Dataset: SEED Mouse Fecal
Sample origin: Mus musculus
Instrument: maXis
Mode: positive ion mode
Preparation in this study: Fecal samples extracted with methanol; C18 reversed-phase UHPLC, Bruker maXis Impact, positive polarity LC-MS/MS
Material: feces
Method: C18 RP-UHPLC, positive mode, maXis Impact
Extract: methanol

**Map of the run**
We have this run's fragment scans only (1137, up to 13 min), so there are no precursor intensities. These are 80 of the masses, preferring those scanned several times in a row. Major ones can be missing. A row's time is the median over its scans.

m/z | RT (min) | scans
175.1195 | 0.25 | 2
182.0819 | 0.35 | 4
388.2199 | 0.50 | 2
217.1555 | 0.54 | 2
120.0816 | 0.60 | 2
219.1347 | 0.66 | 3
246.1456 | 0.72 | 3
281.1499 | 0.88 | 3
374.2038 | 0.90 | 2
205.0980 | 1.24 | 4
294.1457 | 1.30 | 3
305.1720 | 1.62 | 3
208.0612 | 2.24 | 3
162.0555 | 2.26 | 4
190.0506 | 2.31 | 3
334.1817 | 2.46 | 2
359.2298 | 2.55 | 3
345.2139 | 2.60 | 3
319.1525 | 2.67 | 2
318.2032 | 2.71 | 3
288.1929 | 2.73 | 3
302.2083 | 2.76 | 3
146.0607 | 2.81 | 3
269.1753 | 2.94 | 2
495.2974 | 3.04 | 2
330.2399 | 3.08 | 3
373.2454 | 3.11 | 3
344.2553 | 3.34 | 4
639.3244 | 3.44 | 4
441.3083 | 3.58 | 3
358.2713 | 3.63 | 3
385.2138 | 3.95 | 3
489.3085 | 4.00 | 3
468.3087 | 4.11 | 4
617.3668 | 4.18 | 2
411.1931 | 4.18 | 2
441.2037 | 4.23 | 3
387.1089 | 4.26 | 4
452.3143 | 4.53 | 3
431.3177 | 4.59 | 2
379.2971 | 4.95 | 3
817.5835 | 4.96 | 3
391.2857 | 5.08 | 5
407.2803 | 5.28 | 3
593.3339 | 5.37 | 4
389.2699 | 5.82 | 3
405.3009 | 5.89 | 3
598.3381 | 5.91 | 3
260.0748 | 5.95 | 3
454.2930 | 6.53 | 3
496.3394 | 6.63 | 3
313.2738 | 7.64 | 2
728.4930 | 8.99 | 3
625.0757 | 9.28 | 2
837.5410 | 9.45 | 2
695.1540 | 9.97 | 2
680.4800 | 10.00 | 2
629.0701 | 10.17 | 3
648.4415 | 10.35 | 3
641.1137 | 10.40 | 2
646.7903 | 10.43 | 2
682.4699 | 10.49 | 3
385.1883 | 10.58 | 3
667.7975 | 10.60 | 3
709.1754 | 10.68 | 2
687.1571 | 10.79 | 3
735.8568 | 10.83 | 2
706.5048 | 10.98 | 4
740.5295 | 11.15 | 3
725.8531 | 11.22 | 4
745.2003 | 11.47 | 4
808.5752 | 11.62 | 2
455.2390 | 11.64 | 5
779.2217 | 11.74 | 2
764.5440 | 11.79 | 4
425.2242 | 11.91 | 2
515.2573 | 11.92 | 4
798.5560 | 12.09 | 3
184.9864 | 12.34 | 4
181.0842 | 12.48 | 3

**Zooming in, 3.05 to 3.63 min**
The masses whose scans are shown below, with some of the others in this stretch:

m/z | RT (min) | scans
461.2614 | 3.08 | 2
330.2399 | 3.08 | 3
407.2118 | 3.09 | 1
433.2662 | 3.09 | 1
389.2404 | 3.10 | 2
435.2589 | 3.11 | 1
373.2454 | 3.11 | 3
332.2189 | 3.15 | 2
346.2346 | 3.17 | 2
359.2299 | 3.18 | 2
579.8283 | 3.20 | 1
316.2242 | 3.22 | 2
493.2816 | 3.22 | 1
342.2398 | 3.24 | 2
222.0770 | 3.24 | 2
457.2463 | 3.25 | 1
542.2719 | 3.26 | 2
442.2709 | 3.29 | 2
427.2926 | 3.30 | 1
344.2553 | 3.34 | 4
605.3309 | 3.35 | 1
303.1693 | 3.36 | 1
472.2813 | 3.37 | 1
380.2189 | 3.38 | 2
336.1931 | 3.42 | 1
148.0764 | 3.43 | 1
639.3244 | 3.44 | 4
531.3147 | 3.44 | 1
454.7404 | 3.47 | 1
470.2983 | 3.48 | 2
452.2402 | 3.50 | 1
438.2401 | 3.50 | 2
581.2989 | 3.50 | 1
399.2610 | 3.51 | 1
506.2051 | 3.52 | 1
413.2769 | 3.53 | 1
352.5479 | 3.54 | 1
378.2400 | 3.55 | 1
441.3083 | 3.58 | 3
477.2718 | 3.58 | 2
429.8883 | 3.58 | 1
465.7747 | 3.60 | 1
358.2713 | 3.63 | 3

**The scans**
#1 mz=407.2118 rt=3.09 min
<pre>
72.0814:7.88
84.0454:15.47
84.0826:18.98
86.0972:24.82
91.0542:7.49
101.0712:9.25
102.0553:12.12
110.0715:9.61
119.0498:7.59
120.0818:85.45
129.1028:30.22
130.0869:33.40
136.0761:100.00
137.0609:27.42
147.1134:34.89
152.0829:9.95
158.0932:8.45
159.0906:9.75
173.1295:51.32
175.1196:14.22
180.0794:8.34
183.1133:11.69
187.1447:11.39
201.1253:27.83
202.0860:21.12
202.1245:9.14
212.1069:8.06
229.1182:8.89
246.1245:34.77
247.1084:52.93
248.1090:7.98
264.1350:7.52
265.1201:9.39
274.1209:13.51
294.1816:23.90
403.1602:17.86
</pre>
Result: Low-mass fragments fit 120.0818 C8H10N+, 102.0553 C4H8NO2+, 101.0712 C4H9N2O+, 91.0542 C7H7+, 86.0972 C5H12N+, 84.0454 C4H6NO+, 72.0814 C4H10N+. Often a marker: 120.0818 (phenylalanine immonium), 86.0972 (leucine or isoleucine immonium), 84.0454 (glutamate or glutamine fragment); isomers are possible. No confident formula. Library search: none.

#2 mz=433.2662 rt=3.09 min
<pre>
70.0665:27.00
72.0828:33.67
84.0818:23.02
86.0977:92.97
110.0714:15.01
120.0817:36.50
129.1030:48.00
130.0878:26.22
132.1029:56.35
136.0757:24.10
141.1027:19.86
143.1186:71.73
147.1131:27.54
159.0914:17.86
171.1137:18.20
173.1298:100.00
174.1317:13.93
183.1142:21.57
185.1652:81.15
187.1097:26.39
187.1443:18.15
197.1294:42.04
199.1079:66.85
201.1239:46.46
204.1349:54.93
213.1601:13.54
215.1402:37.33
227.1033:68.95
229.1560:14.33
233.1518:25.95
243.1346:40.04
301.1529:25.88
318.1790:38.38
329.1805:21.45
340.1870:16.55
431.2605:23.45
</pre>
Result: Low-mass fragments fit 147.1131 C6H15N2O2+, 130.0878 C6H12NO2+, 120.0817 C8H10N+, 86.0977 C5H12N+, 84.0818 C5H10N+, 70.0665 C4H8N+. Often a marker: 120.0817 (phenylalanine immonium), 86.0977 (leucine or isoleucine immonium), 84.0818 (lysine or pipecolate immonium); isomers are possible. No confident formula. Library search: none.

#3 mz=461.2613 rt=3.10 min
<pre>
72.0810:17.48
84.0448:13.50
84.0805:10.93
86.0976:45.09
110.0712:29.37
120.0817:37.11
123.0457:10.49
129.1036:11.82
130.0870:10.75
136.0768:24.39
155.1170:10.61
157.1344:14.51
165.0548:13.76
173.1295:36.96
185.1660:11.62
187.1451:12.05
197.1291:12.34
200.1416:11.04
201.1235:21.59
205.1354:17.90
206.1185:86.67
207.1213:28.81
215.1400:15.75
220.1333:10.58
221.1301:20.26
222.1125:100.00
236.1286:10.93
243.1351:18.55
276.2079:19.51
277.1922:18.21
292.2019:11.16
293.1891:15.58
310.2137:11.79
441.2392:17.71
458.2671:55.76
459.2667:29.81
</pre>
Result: Low-mass fragments fit 129.1036 C6H13N2O+, 123.0457 C7H7O2+, 120.0817 C8H10N+, 86.0976 C5H12N+, 84.0805 C5H10N+, 84.0448 C4H6NO+, 72.0810 C4H10N+. Often a marker: 120.0817 (phenylalanine immonium), 86.0976 (leucine or isoleucine immonium); isomers are possible. No confident formula. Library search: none.

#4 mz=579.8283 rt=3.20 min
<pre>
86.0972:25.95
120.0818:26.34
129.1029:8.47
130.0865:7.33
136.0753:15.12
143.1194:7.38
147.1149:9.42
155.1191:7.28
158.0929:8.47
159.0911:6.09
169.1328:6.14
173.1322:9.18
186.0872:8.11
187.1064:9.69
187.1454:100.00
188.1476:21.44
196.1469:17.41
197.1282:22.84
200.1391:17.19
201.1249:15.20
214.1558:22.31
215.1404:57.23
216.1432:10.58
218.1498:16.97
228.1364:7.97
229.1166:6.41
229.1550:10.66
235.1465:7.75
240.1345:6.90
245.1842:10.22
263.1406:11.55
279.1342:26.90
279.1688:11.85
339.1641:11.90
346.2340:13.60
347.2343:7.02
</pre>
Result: Low-mass fragments fit 143.1194 C7H15N2O+, 120.0818 C8H10N+, 86.0972 C5H12N+. Often a marker: 120.0818 (phenylalanine immonium), 86.0972 (leucine or isoleucine immonium); isomers are possible. No confident formula. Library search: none.

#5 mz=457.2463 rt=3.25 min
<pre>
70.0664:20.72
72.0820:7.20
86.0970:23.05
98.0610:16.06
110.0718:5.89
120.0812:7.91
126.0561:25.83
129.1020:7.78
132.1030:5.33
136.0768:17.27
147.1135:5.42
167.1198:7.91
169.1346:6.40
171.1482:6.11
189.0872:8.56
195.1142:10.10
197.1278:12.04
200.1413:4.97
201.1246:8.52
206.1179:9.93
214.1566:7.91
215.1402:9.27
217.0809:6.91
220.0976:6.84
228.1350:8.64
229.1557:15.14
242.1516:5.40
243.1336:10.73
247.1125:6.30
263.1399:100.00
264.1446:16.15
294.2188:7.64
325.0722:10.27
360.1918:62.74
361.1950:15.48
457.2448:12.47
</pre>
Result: Likely formula C24H32N4O5 ([M+H]+, ion C24H33N4O5+). Estimated probability 0.89.
Peak formulas, by exact mass:
- 70.0664: C4H8N+
- 72.0820: C4H10N+
- 86.0970: C5H12N+
- 98.0610: C5H8NO+
- 110.0718: C5H8N3+
- 120.0812: C8H10N+
- 126.0561: C6H8NO2+
- 129.1020: C6H13N2O+
- 132.1030: C6H14NO2+
- 136.0768: C8H10NO+
- 147.1135: C6H15N2O2+
- 167.1198: C9H15N2O+
- 169.1346: C9H17N2O+
- 189.0872: C7H13N2O4+
- 195.1142: C10H15N2O2+
- 200.1413: C9H18N3O2+
- 201.1246: C9H17N2O3+
- 206.1179: C12H16NO2+
- 214.1566: C10H20N3O2+
- 215.1402: C10H19N2O3+
- 220.0976: C12H14NO3+
- 228.1350: C10H18N3O3+
- 229.1557: C11H21N2O3+
- 242.1516: C11H20N3O3+
- 243.1336: C11H19N2O4+
- 247.1125: C18H15O+
- 263.1399: C14H19N2O3+
- 294.2188: C16H28N3O2+
- 360.1918: C19H26N3O4+ loss of C5H7NO
- 457.2448: C24H33N4O5+ precursor
Ranked candidates for C24H32N4O5 [M+H]+:
- O=C(O)C(Cc1ccccc1)NC(=O)C1CCCN1C(=O)C1CCCN1C(=O)C1CCCN1 (in silico) (21%)
- none of these (79%)

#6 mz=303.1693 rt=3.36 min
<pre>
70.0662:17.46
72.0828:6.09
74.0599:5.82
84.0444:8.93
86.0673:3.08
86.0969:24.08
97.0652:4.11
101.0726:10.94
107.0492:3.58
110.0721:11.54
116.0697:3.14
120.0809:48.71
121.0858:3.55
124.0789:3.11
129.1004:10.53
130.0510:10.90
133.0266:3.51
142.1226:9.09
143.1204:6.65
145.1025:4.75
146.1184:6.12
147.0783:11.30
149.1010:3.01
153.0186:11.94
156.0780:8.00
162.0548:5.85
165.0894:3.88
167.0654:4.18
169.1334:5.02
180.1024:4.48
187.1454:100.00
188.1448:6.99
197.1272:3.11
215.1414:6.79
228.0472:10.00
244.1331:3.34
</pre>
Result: Best ion formula, uncertain: C12H23N4O5+. The call may need more than this one scan. Estimated probability 0.66.
Peak formulas, by exact mass:
- 70.0662: C4H8N+
- 74.0599: C3H8NO+
- 84.0444: C4H6NO+
- 86.0969: C5H12N+
- 97.0652: C6H9O+
- 101.0726: C4H9N2O+
- 110.0721: C5H8N3+
- 120.0809: C8H10N+
- 130.0510: C5H8NO3+
- 142.1226: C8H16NO+
- 146.1184: C7H16NO2+
- 147.0783: C5H11N2O3+
- 153.0186: C7H5O4+
- 156.0780: C6H10N3O2+
- 169.1334: C9H17N2O+
- 180.1024: C10H14NO2+
- 187.1454: C9H19N2O2+
- 215.1414: C10H19N2O3+ loss of C2H4N2O2
Ranked candidates for C12H22N4O5 [M+H]+:
- Gly-Val-Gln, CC(C)C(NC(=O)CN)C(=O)NC(CCC(N)=O)C(=O)O (21%)
- Val-Gly-Gln, CC(C)C(N)C(=O)NCC(=O)NC(CCC(N)=O)C(=O)O (3%)
- none of these (76%)

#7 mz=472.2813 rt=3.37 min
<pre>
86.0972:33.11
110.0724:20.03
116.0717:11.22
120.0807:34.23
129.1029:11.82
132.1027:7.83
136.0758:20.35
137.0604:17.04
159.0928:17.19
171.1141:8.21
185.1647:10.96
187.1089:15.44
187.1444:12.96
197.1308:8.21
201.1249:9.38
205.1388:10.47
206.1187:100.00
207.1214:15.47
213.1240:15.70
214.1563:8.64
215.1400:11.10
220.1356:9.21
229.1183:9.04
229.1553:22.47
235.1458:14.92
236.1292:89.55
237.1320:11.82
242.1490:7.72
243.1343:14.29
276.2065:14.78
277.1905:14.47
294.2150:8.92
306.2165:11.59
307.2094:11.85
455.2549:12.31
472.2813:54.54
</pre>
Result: Likely formula C26H37N3O5 ([M+H]+, ion C26H38N3O5+). Estimated probability 0.87.
Peak formulas, by exact mass:
- 86.0972: C5H12N+
- 110.0724: C5H8N3+
- 116.0717: C5H10NO2+
- 120.0807: C8H10N+
- 129.1029: C6H13N2O+
- 132.1027: C6H14NO2+
- 136.0758: C8H10NO+
- 137.0604: C8H9O2+
- 159.0928: C10H11N2+
- 171.1141: C8H15N2O2+
- 185.1647: C10H21N2O+
- 187.1089: C8H15N2O3+
- 187.1444: C9H19N2O2+
- 197.1308: C10H17N2O2+
- 201.1249: C9H17N2O3+
- 206.1187: C12H16NO2+
- 213.1240: C10H17N2O3+
- 214.1563: C10H20N3O2+
- 215.1400: C10H19N2O3+
- 220.1356: C13H18NO2+
- 229.1183: C10H17N2O4+
- 229.1553: C11H21N2O3+
- 235.1458: C13H19N2O2+
- 236.1292: C13H18NO3+
- 243.1343: C11H19N2O4+
- 307.2094: C22H27O+
- 455.2549: C26H35N2O5+ loss of NH3
- 472.2813: C26H38N3O5+ precursor

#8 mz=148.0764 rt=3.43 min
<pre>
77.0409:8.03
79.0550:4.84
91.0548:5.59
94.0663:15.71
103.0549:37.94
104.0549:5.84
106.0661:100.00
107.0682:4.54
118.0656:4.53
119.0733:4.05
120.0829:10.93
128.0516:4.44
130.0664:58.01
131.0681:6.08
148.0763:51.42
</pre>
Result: [M+H]+ of C9H9NO, probably O=C1CCc2ccccc2N1. Estimated probability 0.82. Class: Quinolines and derivatives.
Peak formulas, by exact mass:
- 79.0550: C6H7+ loss of C3H3NO
- 91.0548: C7H7+ benzyl/tropylium
- 94.0663: C6H8N+ loss of C3H2O
- 103.0549: C8H7+ loss of CH3NO
- 106.0661: C7H8N+ loss of C2H2O
- 118.0656: C8H8N+ loss of CH2O
- 130.0664: C9H8N+ loss of H2O
- 148.0763: C9H10NO+ precursor
Ranked candidates for C9H9NO [M+H]+:
- O=C1CCc2ccccc2N1 (82%)
- none of these (18%)

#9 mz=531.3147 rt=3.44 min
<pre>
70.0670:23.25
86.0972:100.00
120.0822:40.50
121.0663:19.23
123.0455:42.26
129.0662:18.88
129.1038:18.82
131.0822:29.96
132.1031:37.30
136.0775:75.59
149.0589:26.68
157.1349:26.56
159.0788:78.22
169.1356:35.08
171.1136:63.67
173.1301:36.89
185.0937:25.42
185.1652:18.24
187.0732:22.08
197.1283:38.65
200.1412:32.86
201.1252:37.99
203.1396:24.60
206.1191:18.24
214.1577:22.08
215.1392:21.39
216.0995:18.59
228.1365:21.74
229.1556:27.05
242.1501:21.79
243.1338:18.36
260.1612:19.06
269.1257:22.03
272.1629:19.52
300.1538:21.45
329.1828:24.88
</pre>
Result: Low-mass fragments fit 169.1356 C9H17N2O+, 136.0775 C8H10NO+, 129.1038 C6H13N2O+, 129.0662 C5H9N2O2+, 123.0455 C7H7O2+, 121.0663 C8H9O+, 120.0822 C8H10N+, 86.0972 C5H12N+. Often a marker: 136.0775 (tyrosine immonium), 120.0822 (phenylalanine immonium), 86.0972 (leucine or isoleucine immonium); isomers are possible. No confident formula. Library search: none.

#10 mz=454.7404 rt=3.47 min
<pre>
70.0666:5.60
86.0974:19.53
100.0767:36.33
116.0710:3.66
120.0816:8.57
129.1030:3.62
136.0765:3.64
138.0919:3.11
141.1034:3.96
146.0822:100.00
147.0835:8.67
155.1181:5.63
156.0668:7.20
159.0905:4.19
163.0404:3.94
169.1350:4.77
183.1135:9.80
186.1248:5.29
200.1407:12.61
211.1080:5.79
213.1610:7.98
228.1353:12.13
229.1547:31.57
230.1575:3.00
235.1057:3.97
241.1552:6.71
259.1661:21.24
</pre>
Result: Low-mass fragments fit 146.0822 C6H12NO3+, 120.0816 C8H10N+, 86.0974 C5H12N+, 70.0666 C4H8N+. Often a marker: 86.0974 (leucine or isoleucine immonium); isomers are possible. No confident formula. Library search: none.

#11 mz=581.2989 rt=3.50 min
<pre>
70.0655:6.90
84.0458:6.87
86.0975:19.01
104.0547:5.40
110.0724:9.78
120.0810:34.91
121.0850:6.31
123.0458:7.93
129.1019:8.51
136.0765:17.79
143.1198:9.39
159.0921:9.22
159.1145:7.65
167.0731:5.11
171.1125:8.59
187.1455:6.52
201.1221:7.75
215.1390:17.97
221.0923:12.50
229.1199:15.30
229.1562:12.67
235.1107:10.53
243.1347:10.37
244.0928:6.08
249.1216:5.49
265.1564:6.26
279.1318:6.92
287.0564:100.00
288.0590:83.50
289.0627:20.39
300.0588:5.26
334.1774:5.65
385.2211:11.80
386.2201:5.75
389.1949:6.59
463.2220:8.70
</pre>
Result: Low-mass fragments fit 159.0921 C10H11N2+, 143.1198 C7H15N2O+, 123.0458 C7H7O2+, 120.0810 C8H10N+, 86.0975 C5H12N+, 84.0458 C4H6NO+, 70.0655 C4H8N+. Often a marker: 120.0810 (phenylalanine immonium), 86.0975 (leucine or isoleucine immonium); isomers are possible. No confident formula. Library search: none.

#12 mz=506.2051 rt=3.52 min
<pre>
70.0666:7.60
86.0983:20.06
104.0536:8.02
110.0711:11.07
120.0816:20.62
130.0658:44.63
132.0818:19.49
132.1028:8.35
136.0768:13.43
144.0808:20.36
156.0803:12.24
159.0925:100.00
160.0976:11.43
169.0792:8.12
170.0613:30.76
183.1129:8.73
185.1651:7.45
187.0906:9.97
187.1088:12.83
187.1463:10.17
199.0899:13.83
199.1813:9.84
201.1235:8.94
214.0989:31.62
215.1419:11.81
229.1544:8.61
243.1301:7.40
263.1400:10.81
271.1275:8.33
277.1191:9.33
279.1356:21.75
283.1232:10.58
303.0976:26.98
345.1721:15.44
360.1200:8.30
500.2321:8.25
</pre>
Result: Likely formula C26H27N5O6 ([M+H]+, ion C26H28N5O6+). Estimated probability 0.76.
Peak formulas, by exact mass:
- 70.0666: C4H8N+
- 110.0711: C5H8N3+
- 120.0816: C8H10N+
- 130.0658: C9H8N+
- 132.0818: C9H10N+
- 132.1028: C6H14NO2+
- 136.0768: C8H10NO+
- 144.0808: C10H10N+
- 159.0925: C10H11N2+
- 170.0613: C11H8NO+
- 183.1129: C9H15N2O2+
- 187.1088: C8H15N2O3+
- 187.1463: C9H19N2O2+
- 201.1235: C9H17N2O3+
- 214.0989: C12H12N3O+
- 215.1419: C13H17N3+•
- 263.1400: C14H19N2O3+
- 277.1191: C14H17N2O4+
- 279.1356: C14H19N2O4+
- 283.1232: C20H15N2+
- 360.1200: C17H18N3O6+
Ranked candidates for C26H27N5O6 [M+H]+:
- NC(Cc1c[nH]c2ccccc12)C(=O)NC(Cc1c[nH]c2ccccc12)C(=O)NC(CC(=O)O)C(=O)O (38%)
- NC(Cc1c[nH]c2ccccc12)C(=O)NC(CC(=O)O)C(=O)NC(Cc1c[nH]c2ccccc12)C(=O)O (24%)
- NC(CC(=O)O)C(=O)NC(Cc1c[nH]c2ccccc12)C(=O)NC(Cc1c[nH]c2ccccc12)C(=O)O (7%)
- none of these (31%)

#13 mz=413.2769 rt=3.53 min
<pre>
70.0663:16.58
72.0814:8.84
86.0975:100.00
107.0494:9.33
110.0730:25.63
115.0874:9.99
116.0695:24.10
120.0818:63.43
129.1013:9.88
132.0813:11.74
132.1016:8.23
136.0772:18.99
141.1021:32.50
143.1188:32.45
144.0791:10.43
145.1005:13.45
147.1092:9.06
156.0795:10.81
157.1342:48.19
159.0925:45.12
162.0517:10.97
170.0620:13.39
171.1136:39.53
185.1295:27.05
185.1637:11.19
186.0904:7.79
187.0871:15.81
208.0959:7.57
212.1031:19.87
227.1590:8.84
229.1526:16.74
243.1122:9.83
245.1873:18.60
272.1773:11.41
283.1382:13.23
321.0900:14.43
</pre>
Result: Best ion formula, uncertain: C20H37N4O5+. Estimated probability 0.54.
Peak formulas, by exact mass:
- 70.0663: C4H8N+
- 72.0814: C4H10N+
- 86.0975: C5H12N+
- 107.0494: C7H7O+
- 115.0874: C5H11N2O+
- 120.0818: C8H10N+
- 132.0813: C9H10N+
- 136.0772: C8H10NO+
- 141.1021: C7H13N2O+
- 143.1188: C7H15N2O+
- 157.1342: C8H17N2O+
- 159.0925: C10H11N2+
- 162.0517: C4H8N3O4+
- 170.0620: C11H8NO+
- 171.1136: C8H15N2O2+
- 185.1295: C9H17N2O2+
- 187.0871: C11H11N2O+
- 212.1031: C9H14N3O3+
- 245.1873: C12H25N2O3+
- 272.1773: C18H24O2+•

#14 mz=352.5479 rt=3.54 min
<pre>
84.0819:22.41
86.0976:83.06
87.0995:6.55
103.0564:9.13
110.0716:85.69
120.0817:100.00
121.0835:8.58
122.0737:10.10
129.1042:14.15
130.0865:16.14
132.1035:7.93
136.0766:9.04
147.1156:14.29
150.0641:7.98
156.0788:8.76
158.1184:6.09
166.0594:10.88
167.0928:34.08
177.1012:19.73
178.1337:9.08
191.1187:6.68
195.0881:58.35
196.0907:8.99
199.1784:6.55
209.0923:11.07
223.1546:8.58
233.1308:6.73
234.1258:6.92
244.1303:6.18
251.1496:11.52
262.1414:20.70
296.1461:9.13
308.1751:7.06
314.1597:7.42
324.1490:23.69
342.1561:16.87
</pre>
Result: Low-mass fragments fit 132.1035 C6H14NO2+, 120.0817 C8H10N+, 86.0976 C5H12N+, 84.0819 C5H10N+. Often a marker: 120.0817 (phenylalanine immonium), 86.0976 (leucine or isoleucine immonium), 84.0819 (lysine or pipecolate immonium); isomers are possible. No confident formula. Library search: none.

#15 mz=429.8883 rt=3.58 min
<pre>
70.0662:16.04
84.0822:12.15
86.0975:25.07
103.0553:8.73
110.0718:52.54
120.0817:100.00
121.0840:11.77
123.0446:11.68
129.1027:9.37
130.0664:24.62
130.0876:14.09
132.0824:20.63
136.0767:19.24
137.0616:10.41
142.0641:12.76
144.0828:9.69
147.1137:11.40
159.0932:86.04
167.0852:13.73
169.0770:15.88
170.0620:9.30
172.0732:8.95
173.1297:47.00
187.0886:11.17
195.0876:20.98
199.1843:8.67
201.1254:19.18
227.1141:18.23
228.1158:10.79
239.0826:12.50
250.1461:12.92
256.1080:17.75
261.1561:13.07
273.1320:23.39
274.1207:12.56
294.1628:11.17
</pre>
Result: Low-mass fragments fit 144.0828 C10H10N+, 137.0616 C8H9O2+, 132.0824 C9H10N+, 130.0876 C6H12NO2+, 130.0664 C9H8N+, 120.0817 C8H10N+, 103.0553 C8H7+, 86.0975 C5H12N+, 84.0822 C5H10N+, 70.0662 C4H8N+. Often a marker: 130.0664 (indole methylene), 120.0817 (phenylalanine immonium), 86.0975 (leucine or isoleucine immonium); isomers are possible. No confident formula. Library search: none.

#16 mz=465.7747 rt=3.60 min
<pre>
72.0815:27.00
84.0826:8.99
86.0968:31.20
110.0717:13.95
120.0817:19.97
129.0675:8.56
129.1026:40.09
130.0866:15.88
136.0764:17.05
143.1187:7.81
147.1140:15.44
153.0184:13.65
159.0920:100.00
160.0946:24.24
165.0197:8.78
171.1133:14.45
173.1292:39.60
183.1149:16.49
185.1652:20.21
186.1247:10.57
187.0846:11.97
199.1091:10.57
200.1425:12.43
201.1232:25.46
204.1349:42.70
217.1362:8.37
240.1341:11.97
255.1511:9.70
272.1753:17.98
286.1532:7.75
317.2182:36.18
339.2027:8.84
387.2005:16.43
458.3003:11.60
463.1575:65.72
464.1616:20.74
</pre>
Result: Low-mass fragments fit 120.0817 C8H10N+, 86.0968 C5H12N+, 72.0815 C4H10N+. Often a marker: 120.0817 (phenylalanine immonium), 86.0968 (leucine or isoleucine immonium); isomers are possible. No confident formula. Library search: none.

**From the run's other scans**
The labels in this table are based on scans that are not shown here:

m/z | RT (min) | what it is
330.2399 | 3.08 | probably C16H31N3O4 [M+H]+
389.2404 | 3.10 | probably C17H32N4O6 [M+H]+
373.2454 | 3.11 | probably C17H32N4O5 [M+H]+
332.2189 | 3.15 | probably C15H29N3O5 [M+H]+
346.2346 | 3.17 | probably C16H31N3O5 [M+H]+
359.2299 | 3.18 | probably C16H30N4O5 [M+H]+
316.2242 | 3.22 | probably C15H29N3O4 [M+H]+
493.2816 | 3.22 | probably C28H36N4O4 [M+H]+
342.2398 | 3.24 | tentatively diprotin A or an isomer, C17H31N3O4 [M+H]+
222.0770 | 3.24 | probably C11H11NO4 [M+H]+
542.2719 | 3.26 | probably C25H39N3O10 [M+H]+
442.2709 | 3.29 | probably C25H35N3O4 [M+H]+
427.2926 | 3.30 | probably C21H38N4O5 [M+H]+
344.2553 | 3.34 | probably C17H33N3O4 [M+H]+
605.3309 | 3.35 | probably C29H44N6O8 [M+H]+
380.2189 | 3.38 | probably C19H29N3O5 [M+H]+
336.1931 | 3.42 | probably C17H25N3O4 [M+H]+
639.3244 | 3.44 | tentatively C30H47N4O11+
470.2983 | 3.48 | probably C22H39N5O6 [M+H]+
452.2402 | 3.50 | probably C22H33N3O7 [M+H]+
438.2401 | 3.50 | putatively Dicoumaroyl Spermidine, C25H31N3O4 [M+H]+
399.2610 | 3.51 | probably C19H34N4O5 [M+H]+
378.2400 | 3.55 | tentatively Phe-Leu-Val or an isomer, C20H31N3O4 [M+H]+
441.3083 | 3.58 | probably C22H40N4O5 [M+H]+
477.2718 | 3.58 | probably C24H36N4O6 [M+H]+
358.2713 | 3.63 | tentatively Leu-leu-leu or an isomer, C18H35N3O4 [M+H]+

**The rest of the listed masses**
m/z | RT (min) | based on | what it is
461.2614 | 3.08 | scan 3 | unknown
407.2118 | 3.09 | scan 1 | unknown
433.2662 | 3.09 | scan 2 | unknown
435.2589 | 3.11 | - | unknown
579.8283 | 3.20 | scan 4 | unknown
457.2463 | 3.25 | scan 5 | probably C24H32N4O5 [M+H]+
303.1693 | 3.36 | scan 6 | tentatively C12H23N4O5+
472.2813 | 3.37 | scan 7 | probably C26H37N3O5 [M+H]+
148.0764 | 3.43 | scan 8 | likely O=C1CCc2ccccc2N1, C9H9NO [M+H]+
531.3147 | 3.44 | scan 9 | unknown
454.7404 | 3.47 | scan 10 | unknown
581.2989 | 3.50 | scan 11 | unknown
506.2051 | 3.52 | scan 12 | probably C26H27N5O6 [M+H]+
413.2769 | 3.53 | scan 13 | tentatively C20H37N4O5+
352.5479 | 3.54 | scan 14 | unknown
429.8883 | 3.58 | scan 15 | unknown
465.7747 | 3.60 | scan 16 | unknown